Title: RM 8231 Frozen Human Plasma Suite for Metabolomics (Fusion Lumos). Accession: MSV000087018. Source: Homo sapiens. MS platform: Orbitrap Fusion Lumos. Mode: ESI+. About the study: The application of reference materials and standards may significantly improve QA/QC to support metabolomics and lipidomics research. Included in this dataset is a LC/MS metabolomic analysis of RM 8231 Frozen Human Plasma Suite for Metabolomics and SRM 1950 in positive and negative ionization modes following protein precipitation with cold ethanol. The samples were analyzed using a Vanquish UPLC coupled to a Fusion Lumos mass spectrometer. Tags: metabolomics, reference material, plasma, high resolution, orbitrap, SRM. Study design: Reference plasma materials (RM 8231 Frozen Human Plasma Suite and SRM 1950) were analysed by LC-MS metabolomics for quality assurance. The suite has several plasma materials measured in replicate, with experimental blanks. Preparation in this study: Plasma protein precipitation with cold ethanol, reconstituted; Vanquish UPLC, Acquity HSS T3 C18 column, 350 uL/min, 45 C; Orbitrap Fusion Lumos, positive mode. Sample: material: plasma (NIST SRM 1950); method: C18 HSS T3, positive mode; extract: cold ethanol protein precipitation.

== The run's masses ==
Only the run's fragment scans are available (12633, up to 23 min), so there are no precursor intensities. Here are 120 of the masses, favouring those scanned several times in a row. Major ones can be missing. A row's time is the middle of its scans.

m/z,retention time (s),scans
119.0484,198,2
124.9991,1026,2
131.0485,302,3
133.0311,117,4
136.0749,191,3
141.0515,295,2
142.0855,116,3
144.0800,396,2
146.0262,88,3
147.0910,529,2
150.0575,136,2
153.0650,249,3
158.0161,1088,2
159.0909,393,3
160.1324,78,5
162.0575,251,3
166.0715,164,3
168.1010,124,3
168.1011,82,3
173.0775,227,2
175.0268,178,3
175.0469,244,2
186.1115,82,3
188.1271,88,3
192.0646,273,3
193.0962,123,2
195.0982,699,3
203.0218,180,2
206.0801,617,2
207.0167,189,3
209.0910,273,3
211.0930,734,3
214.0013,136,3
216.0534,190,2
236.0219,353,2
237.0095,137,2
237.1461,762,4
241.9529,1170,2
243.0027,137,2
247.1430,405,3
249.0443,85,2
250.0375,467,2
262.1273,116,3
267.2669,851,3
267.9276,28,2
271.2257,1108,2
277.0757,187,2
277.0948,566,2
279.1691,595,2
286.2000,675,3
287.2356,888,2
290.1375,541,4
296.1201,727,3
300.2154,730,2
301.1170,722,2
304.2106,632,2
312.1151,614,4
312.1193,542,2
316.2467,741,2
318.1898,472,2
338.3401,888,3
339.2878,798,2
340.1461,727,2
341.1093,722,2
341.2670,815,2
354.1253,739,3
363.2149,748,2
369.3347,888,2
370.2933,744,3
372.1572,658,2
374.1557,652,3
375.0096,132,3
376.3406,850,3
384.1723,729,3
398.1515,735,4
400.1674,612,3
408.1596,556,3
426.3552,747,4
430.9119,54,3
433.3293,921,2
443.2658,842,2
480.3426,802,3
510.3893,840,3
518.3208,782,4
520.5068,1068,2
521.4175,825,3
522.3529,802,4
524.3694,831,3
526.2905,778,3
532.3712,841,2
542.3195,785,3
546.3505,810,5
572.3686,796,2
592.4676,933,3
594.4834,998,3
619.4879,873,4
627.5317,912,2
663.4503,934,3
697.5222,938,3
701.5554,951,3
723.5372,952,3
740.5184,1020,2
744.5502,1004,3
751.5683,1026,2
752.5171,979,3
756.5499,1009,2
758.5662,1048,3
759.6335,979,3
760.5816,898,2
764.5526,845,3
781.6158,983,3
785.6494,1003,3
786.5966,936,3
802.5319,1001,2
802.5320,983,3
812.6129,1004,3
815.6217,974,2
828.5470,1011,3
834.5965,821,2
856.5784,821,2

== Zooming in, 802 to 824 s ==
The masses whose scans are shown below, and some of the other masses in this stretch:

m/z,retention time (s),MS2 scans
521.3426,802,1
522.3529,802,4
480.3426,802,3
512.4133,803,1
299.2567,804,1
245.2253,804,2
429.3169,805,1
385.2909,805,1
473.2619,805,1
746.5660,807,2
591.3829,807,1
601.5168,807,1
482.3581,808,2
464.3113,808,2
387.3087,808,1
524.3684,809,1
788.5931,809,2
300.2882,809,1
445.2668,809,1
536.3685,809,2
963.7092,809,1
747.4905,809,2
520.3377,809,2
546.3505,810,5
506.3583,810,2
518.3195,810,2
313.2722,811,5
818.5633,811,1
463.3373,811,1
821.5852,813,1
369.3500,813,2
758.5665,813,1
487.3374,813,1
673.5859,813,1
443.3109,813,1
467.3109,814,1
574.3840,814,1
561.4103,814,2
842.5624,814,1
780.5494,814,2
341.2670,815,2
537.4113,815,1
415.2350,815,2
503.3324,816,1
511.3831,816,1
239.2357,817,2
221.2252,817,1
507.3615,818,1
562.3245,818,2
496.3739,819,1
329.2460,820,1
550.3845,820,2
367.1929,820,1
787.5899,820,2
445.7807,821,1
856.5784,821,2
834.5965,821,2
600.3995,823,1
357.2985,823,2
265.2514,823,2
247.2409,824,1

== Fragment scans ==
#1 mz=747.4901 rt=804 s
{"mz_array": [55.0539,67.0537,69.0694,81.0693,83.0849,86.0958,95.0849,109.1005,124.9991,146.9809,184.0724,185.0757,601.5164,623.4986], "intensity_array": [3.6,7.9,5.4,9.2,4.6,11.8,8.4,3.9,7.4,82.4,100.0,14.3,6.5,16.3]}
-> Small ions: 95.0849 C7H11+, 86.0958 C5H12N+, 81.0693 C6H9+, 69.0694 C5H9+, 67.0537 C5H7+. No formula scored well. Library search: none.

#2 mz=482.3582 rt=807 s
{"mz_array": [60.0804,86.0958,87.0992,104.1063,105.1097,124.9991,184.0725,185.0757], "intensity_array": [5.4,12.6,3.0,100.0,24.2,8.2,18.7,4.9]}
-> [M+H]+ of LPC O-16:0, C24H52NO6P; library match, given at the level the spectrum supports.
Peak assignments:
  60.0804 C3H10N+
  86.0958 C5H12N+
  104.1063 C5H14NO+
  124.9991 C2H6O4P+
  184.0725 C5H15NO4P+

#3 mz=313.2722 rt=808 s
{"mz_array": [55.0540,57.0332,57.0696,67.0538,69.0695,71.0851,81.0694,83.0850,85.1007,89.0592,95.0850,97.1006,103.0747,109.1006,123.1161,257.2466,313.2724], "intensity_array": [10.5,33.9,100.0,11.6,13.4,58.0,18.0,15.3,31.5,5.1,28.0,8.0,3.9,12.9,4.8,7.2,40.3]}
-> The ion is C19H37O3+. Estimated probability 1.00.
Peak assignments:
  55.0540 C4H7+
  57.0332 C3H5O+
  57.0696 C4H9+
  67.0538 C5H7+
  69.0695 C5H9+
  71.0851 C5H11+
  81.0694 C6H9+
  83.0850 C6H11+
  85.1007 C6H13+
  95.0850 C7H11+
  97.1006 C7H13+
  109.1006 C8H13+
  123.1161 C9H15+ loss of C10H22O3
  313.2724 precursor

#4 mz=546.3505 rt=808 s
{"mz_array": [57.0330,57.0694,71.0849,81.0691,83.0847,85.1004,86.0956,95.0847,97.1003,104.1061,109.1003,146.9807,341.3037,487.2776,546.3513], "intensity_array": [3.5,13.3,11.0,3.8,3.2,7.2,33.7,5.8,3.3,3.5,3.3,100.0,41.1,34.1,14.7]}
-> Ion C26H54NNaO7P+, likely [M+Na]+ of C26H54NO7P; structure open. Estimated probability 1.00.
Peak assignments:
  57.0694 C4H9+
  71.0849 C5H11+
  85.1004 C6H13+
  86.0956 C5H12N+
  95.0847 C7H11+
  146.9807 C2H5NaO4P+
  546.3513 precursor

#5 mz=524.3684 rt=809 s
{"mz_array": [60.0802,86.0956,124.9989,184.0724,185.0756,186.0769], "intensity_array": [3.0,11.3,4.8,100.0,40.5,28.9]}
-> Elutes with scan 4, and together they fit one molecule, C26H54NO7P, as [M+Na]+ there and [M+H]+ here. lysophosphatidylcholine; LPC 18:0; C26H54NO7P; [M+H]+. Branching and the place of the chain on the backbone are not determined.
Peak assignments:
  86.0956 C5H12N+
  124.9989 C2H6O4P+
  184.0724 C5H15NO4P+

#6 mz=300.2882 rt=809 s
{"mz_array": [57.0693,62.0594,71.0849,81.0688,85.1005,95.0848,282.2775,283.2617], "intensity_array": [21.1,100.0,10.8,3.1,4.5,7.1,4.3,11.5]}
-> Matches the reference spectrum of Palmitoylethanolamide. Formula C18H37NO2, ion [M+H]+, structure CCCCCCCCCCCCCCCC(=O)NCCO. Chain, branch and double-bond positions are not determined.
Peak assignments:
  57.0693 C4H9+
  62.0594 C2H8NO+
  71.0849 C5H11+
  81.0688 C6H9+
  85.1005 C6H13+
  95.0848 C7H11+
  282.2775 C18H36NO+ loss of H2O
  283.2617 C18H35O2+ loss of NH3

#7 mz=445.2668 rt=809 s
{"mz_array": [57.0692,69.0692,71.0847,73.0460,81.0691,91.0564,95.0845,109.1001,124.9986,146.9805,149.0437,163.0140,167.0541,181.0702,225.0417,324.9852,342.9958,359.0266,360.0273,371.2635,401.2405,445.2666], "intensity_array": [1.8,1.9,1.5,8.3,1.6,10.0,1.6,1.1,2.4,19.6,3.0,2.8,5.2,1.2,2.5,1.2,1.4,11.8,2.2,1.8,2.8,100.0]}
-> Tentative composition C21H43NaO6P+. Possibly formed in the source.

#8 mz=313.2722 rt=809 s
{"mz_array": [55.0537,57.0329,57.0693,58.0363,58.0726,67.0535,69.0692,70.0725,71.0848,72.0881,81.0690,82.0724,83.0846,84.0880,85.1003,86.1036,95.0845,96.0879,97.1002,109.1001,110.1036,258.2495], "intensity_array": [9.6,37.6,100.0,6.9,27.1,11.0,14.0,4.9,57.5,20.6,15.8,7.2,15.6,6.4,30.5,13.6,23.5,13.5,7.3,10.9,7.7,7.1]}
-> Tentatively the lipid MG 16:0 (C19H38O4, [M+H-H2O]+). Estimated probability 0.50.
Peak assignments:
  55.0537 C4H7+
  57.0329 C3H5O+
  57.0693 C4H9+
  67.0535 C5H7+
  69.0692 C5H9+
  71.0848 C5H11+
  81.0690 C6H9+
  83.0846 C6H11+
  85.1003 C6H13+
  95.0845 C7H11+
  97.1002 C7H13+
  109.1001 C8H13+

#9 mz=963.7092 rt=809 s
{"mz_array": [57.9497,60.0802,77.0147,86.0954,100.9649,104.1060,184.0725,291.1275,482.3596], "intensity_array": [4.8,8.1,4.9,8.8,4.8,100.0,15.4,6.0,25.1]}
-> Comes out with scan 2, and together they fit one molecule, C24H52NO6P, as [M+H]+ there and [2M+H]+ here. That would make the ion C48H105N2O12P2+.
Peak assignments:
  60.0802 C3H10N+
  86.0954 C5H12N+
  104.1060 C5H14NO+
  184.0725 C5H15NO4P+
  482.3596 C31H48NO3+

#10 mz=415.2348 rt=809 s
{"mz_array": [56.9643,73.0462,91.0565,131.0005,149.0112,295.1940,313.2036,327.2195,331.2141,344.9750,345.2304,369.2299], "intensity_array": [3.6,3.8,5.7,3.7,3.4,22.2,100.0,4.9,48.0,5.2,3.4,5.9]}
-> Ranked ion formulas (unconfirmed): C18H41O6P2+ 0.32. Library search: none.

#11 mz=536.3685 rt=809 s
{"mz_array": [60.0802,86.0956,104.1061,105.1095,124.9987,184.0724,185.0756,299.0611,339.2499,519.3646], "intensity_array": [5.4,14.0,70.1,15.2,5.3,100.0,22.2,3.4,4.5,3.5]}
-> LPC 19:1, C27H54NO7P, [M+H]+; lysophosphatidylcholine by its class-specific fragments.
Peak assignments:
  60.0802 C3H10N+
  86.0956 C5H12N+
  104.1061 C5H14NO+
  124.9987 C2H6O4P+
  184.0724 C5H15NO4P+
  339.2499 C20H35O4+

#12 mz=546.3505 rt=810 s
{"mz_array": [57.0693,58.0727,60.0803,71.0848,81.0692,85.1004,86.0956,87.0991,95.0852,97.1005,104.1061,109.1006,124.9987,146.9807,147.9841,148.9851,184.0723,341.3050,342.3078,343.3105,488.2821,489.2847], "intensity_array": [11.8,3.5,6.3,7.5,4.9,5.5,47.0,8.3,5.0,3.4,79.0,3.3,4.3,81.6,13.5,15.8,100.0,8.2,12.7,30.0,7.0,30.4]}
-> Appears at about the same time as scan 5, and the two masses fit one molecule, C26H54NO7P, as [M+H]+ there and [M+Na]+ here. That would make the ion C26H54NNaO7P+.
Peak assignments:
  57.0693 C4H9+
  60.0803 C3H10N+
  71.0848 C5H11+
  81.0692 C6H9+
  85.1004 C6H13+
  86.0956 C5H12N+
  95.0852 C7H11+
  104.1061 C5H14NO+
  146.9807 C2H5NaO4P+

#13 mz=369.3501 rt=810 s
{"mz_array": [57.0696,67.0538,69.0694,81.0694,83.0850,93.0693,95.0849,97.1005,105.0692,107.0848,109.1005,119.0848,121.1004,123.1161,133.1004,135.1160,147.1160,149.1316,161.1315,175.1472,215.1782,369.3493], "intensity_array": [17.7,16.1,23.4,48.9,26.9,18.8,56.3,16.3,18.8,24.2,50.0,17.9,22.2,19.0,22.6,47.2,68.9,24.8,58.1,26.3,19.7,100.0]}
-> The ion is C27H45+. Estimated probability 1.00.
Peak assignments:
  57.0696 C4H9+
  67.0538 C5H7+
  69.0694 C5H9+
  81.0694 C6H9+
  83.0850 C6H11+
  93.0693 C7H9+
  95.0849 C7H11+
  97.1005 C7H13+
  105.0692 C8H9+
  107.0848 C8H11+
  109.1005 C8H13+
  119.0848 C9H11+
  121.1004 C9H13+
  123.1161 C9H15+
  133.1004 C10H13+
  135.1160 C10H15+
  147.1160 C11H15+
  149.1316 C11H17+
  161.1315 C12H17+
  175.1472 C13H19+ loss of C14H26
  215.1782 C16H23+ loss of C11H22
  369.3493 precursor

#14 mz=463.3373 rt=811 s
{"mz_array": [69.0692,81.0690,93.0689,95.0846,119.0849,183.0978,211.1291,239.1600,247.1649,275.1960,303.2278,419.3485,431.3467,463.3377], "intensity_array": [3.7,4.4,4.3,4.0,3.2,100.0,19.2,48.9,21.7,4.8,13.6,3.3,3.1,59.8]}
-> No formula scored well. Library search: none.

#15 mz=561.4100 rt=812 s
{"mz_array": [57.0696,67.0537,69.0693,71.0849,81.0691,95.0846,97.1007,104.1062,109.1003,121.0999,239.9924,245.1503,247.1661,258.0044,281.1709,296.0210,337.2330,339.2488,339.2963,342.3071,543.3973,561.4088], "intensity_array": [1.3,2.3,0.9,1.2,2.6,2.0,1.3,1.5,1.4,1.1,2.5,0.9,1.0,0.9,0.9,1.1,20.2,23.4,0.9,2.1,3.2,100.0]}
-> Losses from the precursor: H2O to 543.3973. Small ions: 109.1003 C8H13+, 104.1062 C5H14NO+, 97.1007 C7H13+, 95.0846 C7H11+, 81.0691 C6H9+, 71.0849 C5H11+, 67.0537 C5H7+, 57.0696 C4H9+. No formula scored well. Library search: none.

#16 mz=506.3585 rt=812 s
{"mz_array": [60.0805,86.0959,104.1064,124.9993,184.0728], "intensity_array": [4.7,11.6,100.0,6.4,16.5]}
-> Probably LPC O-18:2, C26H52NO6P, as [M+H]+. Estimated probability 0.78.
Peak assignments:
  60.0805 C3H10N+
  86.0959 C5H12N+
  104.1064 C5H14NO+
  124.9993 C2H6O4P+
  184.0728 C5H15NO4P+

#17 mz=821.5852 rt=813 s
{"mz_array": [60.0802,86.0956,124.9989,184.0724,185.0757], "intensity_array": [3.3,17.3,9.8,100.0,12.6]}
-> Tentative composition C47H83NO8P+.

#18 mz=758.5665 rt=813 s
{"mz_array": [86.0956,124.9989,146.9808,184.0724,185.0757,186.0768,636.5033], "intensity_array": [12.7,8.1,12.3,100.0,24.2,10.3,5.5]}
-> Tentatively the lipid PC 34:2 (C42H80NO8P, [M+H]+). Estimated probability 0.52.
Peak assignments:
  86.0956 C5H12N+
  124.9989 C2H6O4P+
  184.0724 C5H15NO4P+

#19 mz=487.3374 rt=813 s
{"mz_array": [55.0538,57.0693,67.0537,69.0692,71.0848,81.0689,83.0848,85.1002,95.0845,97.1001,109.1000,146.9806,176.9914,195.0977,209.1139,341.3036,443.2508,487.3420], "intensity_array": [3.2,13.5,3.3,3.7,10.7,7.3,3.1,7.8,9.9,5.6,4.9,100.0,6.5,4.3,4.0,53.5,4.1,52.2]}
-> Small ions: 97.1001 C7H13+, 95.0845 C7H11+, 85.1002 C6H13+, 81.0689 C6H9+, 71.0848 C5H11+, 57.0693 C4H9+. No formula scored well. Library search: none.

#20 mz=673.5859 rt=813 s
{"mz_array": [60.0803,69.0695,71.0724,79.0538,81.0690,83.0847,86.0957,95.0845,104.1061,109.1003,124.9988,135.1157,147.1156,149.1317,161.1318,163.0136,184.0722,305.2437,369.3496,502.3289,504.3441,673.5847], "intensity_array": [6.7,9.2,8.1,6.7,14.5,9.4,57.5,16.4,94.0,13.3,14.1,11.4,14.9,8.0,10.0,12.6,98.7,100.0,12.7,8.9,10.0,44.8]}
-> Small ions: 161.1318 C12H17+, 149.1317 C11H17+, 147.1156 C11H15+, 135.1157 C10H15+, 109.1003 C8H13+, 104.1061 C5H14NO+, 95.0845 C7H11+, 86.0957 C5H12N+, 83.0847 C6H11+, 81.0690 C6H9+, 79.0538 C6H7+, 69.0695 C5H9+, 60.0803 C3H10N+. Commonly read as 104.1061 (choline), though other structures fit. No formula scored well. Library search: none.

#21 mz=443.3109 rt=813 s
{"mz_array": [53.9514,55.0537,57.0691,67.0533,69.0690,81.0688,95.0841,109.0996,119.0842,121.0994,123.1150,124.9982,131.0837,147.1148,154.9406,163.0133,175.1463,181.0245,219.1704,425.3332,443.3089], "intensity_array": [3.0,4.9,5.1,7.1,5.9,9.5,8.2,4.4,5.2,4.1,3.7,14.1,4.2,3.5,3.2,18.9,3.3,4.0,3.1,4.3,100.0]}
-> Small ions: 119.0842 C9H11+, 81.0688 C6H9+, 69.0690 C5H9+, 67.0533 C5H7+, 57.0691 C4H9+, 55.0537 C4H7+. No formula scored well. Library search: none.

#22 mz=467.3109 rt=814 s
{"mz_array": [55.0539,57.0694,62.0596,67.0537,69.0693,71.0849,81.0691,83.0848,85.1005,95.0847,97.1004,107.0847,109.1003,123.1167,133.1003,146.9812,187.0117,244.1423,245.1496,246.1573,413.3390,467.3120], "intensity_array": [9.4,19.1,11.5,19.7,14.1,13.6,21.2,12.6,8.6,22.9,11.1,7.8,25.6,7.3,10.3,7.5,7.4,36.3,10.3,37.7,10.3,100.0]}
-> Small ions: 133.1003 C10H13+, 109.1003 C8H13+, 107.0847 C8H11+, 97.1004 C7H13+, 95.0847 C7H11+, 85.1005 C6H13+, 83.0848 C6H11+, 81.0691 C6H9+, 71.0849 C5H11+, 69.0693 C5H9+, 67.0537 C5H7+, 62.0596 C2H8NO+, 57.0694 C4H9+, 55.0539 C4H7+. No formula scored well. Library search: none.

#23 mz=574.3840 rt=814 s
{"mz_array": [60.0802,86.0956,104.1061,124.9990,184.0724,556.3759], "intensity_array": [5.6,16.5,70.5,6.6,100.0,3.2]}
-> Ion C30H57NO7P+, likely [M+H]+ of C30H56NO7P; structure open. Estimated probability 0.98.
Peak assignments:
  60.0802 C3H10N+
  86.0956 C5H12N+
  104.1061 C5H14NO+
  124.9990 C2H6O4P+
  184.0724 C5H15NO4P+

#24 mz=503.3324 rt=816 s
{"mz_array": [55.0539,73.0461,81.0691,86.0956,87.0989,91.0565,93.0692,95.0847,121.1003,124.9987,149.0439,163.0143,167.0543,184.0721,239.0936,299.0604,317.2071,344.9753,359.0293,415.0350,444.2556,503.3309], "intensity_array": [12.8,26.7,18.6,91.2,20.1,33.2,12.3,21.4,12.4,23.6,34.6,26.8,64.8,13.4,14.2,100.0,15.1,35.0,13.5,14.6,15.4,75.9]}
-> Small ions: 121.1003 C9H13+, 95.0847 C7H11+, 93.0692 C7H9+, 86.0956 C5H12N+, 81.0691 C6H9+, 55.0539 C4H7+. No formula scored well. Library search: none.

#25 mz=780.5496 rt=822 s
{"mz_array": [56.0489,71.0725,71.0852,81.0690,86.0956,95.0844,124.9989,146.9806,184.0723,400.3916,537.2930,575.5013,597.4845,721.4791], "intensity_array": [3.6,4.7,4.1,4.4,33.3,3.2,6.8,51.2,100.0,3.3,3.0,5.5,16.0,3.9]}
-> The ion is C42H80NNaO8P+. Estimated probability 0.99.
Peak assignments:
  71.0852 C5H11+
  81.0690 C6H9+
  86.0956 C5H12N+
  146.9806 C2H5NaO4P+
  597.4845 C39H65O4+

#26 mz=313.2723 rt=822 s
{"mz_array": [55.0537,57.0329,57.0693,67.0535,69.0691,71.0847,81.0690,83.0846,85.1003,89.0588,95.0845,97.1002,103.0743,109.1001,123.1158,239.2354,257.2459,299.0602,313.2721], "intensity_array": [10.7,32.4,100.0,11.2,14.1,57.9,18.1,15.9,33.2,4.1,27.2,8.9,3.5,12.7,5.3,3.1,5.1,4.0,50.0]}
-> The ion is C19H37O3+. Estimated probability 1.00.
Peak assignments:
  55.0537 C4H7+
  57.0329 C3H5O+
  57.0693 C4H9+
  67.0535 C5H7+
  69.0691 C5H9+
  71.0847 C5H11+
  81.0690 C6H9+
  83.0846 C6H11+
  85.1003 C6H13+
  95.0845 C7H11+
  97.1002 C7H13+
  109.1001 C8H13+
  123.1158 C9H15+ loss of C10H22O3
  257.2459 C16H33O2+ loss of C3H4O
  313.2721 precursor

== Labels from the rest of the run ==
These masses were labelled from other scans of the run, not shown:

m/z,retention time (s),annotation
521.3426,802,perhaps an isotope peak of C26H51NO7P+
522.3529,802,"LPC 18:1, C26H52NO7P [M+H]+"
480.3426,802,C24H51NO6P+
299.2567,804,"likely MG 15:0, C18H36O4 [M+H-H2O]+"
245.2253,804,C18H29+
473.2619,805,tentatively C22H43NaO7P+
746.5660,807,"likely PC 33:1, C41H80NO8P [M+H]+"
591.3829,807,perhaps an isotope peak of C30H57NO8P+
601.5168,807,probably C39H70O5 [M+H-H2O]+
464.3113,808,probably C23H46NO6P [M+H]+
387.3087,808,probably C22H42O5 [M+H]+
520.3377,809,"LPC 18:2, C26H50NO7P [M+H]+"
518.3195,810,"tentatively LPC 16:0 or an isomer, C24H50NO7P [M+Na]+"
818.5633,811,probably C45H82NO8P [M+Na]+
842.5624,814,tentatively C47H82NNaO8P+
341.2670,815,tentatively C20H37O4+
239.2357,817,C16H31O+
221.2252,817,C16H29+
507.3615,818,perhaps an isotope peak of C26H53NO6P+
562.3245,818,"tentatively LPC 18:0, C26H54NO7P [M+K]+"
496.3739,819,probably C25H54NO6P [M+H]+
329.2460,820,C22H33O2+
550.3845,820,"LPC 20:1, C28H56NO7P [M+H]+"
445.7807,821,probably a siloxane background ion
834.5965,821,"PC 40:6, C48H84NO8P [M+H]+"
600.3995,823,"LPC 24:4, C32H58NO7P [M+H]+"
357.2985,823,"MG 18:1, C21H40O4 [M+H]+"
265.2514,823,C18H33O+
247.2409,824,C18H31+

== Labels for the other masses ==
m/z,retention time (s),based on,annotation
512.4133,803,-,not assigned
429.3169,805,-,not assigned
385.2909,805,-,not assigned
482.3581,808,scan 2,"putatively LPC O-16:0, C24H52NO6P [M+H]+"
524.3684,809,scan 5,"LPC 18:0, C26H54NO7P [M+H]+"
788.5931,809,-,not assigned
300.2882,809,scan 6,"putatively Palmitoylethanolamide or an isomer, C18H37NO2 [M+H]+"
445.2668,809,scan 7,tentatively C21H43NaO6P+
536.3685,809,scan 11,"LPC 19:1, C27H54NO7P [M+H]+"
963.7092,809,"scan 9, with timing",probably [2M+H]+ of the molecule that gives 482.3581 (putatively LPC O-16:0)
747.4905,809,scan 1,not assigned
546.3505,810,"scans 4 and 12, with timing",probably [M+Na]+ of the molecule that gives 524.3684 (LPC 18:0)
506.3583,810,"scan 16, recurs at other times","likely LPC O-18:2, C26H52NO6P [M+H]+ (perhaps background, or a peak's tail)"
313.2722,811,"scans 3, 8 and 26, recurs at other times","tentatively MG 16:0, C19H38O4 [M+H-H2O]+ (perhaps background, or a peak's tail)"
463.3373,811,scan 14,not assigned
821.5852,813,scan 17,perhaps an isotope peak of C47H83NO8P+
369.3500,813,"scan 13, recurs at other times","C27H45+ (perhaps background, or a peak's tail)"
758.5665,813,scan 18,"tentatively PC 34:2, C42H80NO8P [M+H]+"
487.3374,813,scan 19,not assigned
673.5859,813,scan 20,not assigned
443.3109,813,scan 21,not assigned
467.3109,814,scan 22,not assigned
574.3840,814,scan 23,probably C30H56NO7P [M+H]+
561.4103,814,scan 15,not assigned
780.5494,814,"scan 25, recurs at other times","C42H80NNaO8P+ (perhaps background, or a peak's tail)"
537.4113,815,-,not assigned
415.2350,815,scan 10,not assigned
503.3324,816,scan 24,not assigned
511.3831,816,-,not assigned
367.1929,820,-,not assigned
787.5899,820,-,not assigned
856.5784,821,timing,probably [M+Na]+ of the molecule that gives 834.5965 (PC 40:6)

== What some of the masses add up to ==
- At 808 s, 2 masses probably come from one molecule, putatively LPC O-16:0 (C24H52NO6P): 482.3581 [M+H]+ and 963.7092 [2M+H]+.
- At 809 s, 2 masses probably come from one molecule, LPC 18:0 (C26H54NO7P): 524.3684 [M+H]+ and 546.3505 [M+Na]+.
- At 821 s, 2 masses probably come from one molecule, PC 40:6 (C48H84NO8P): 834.5965 [M+H]+ and 856.5784 [M+Na]+.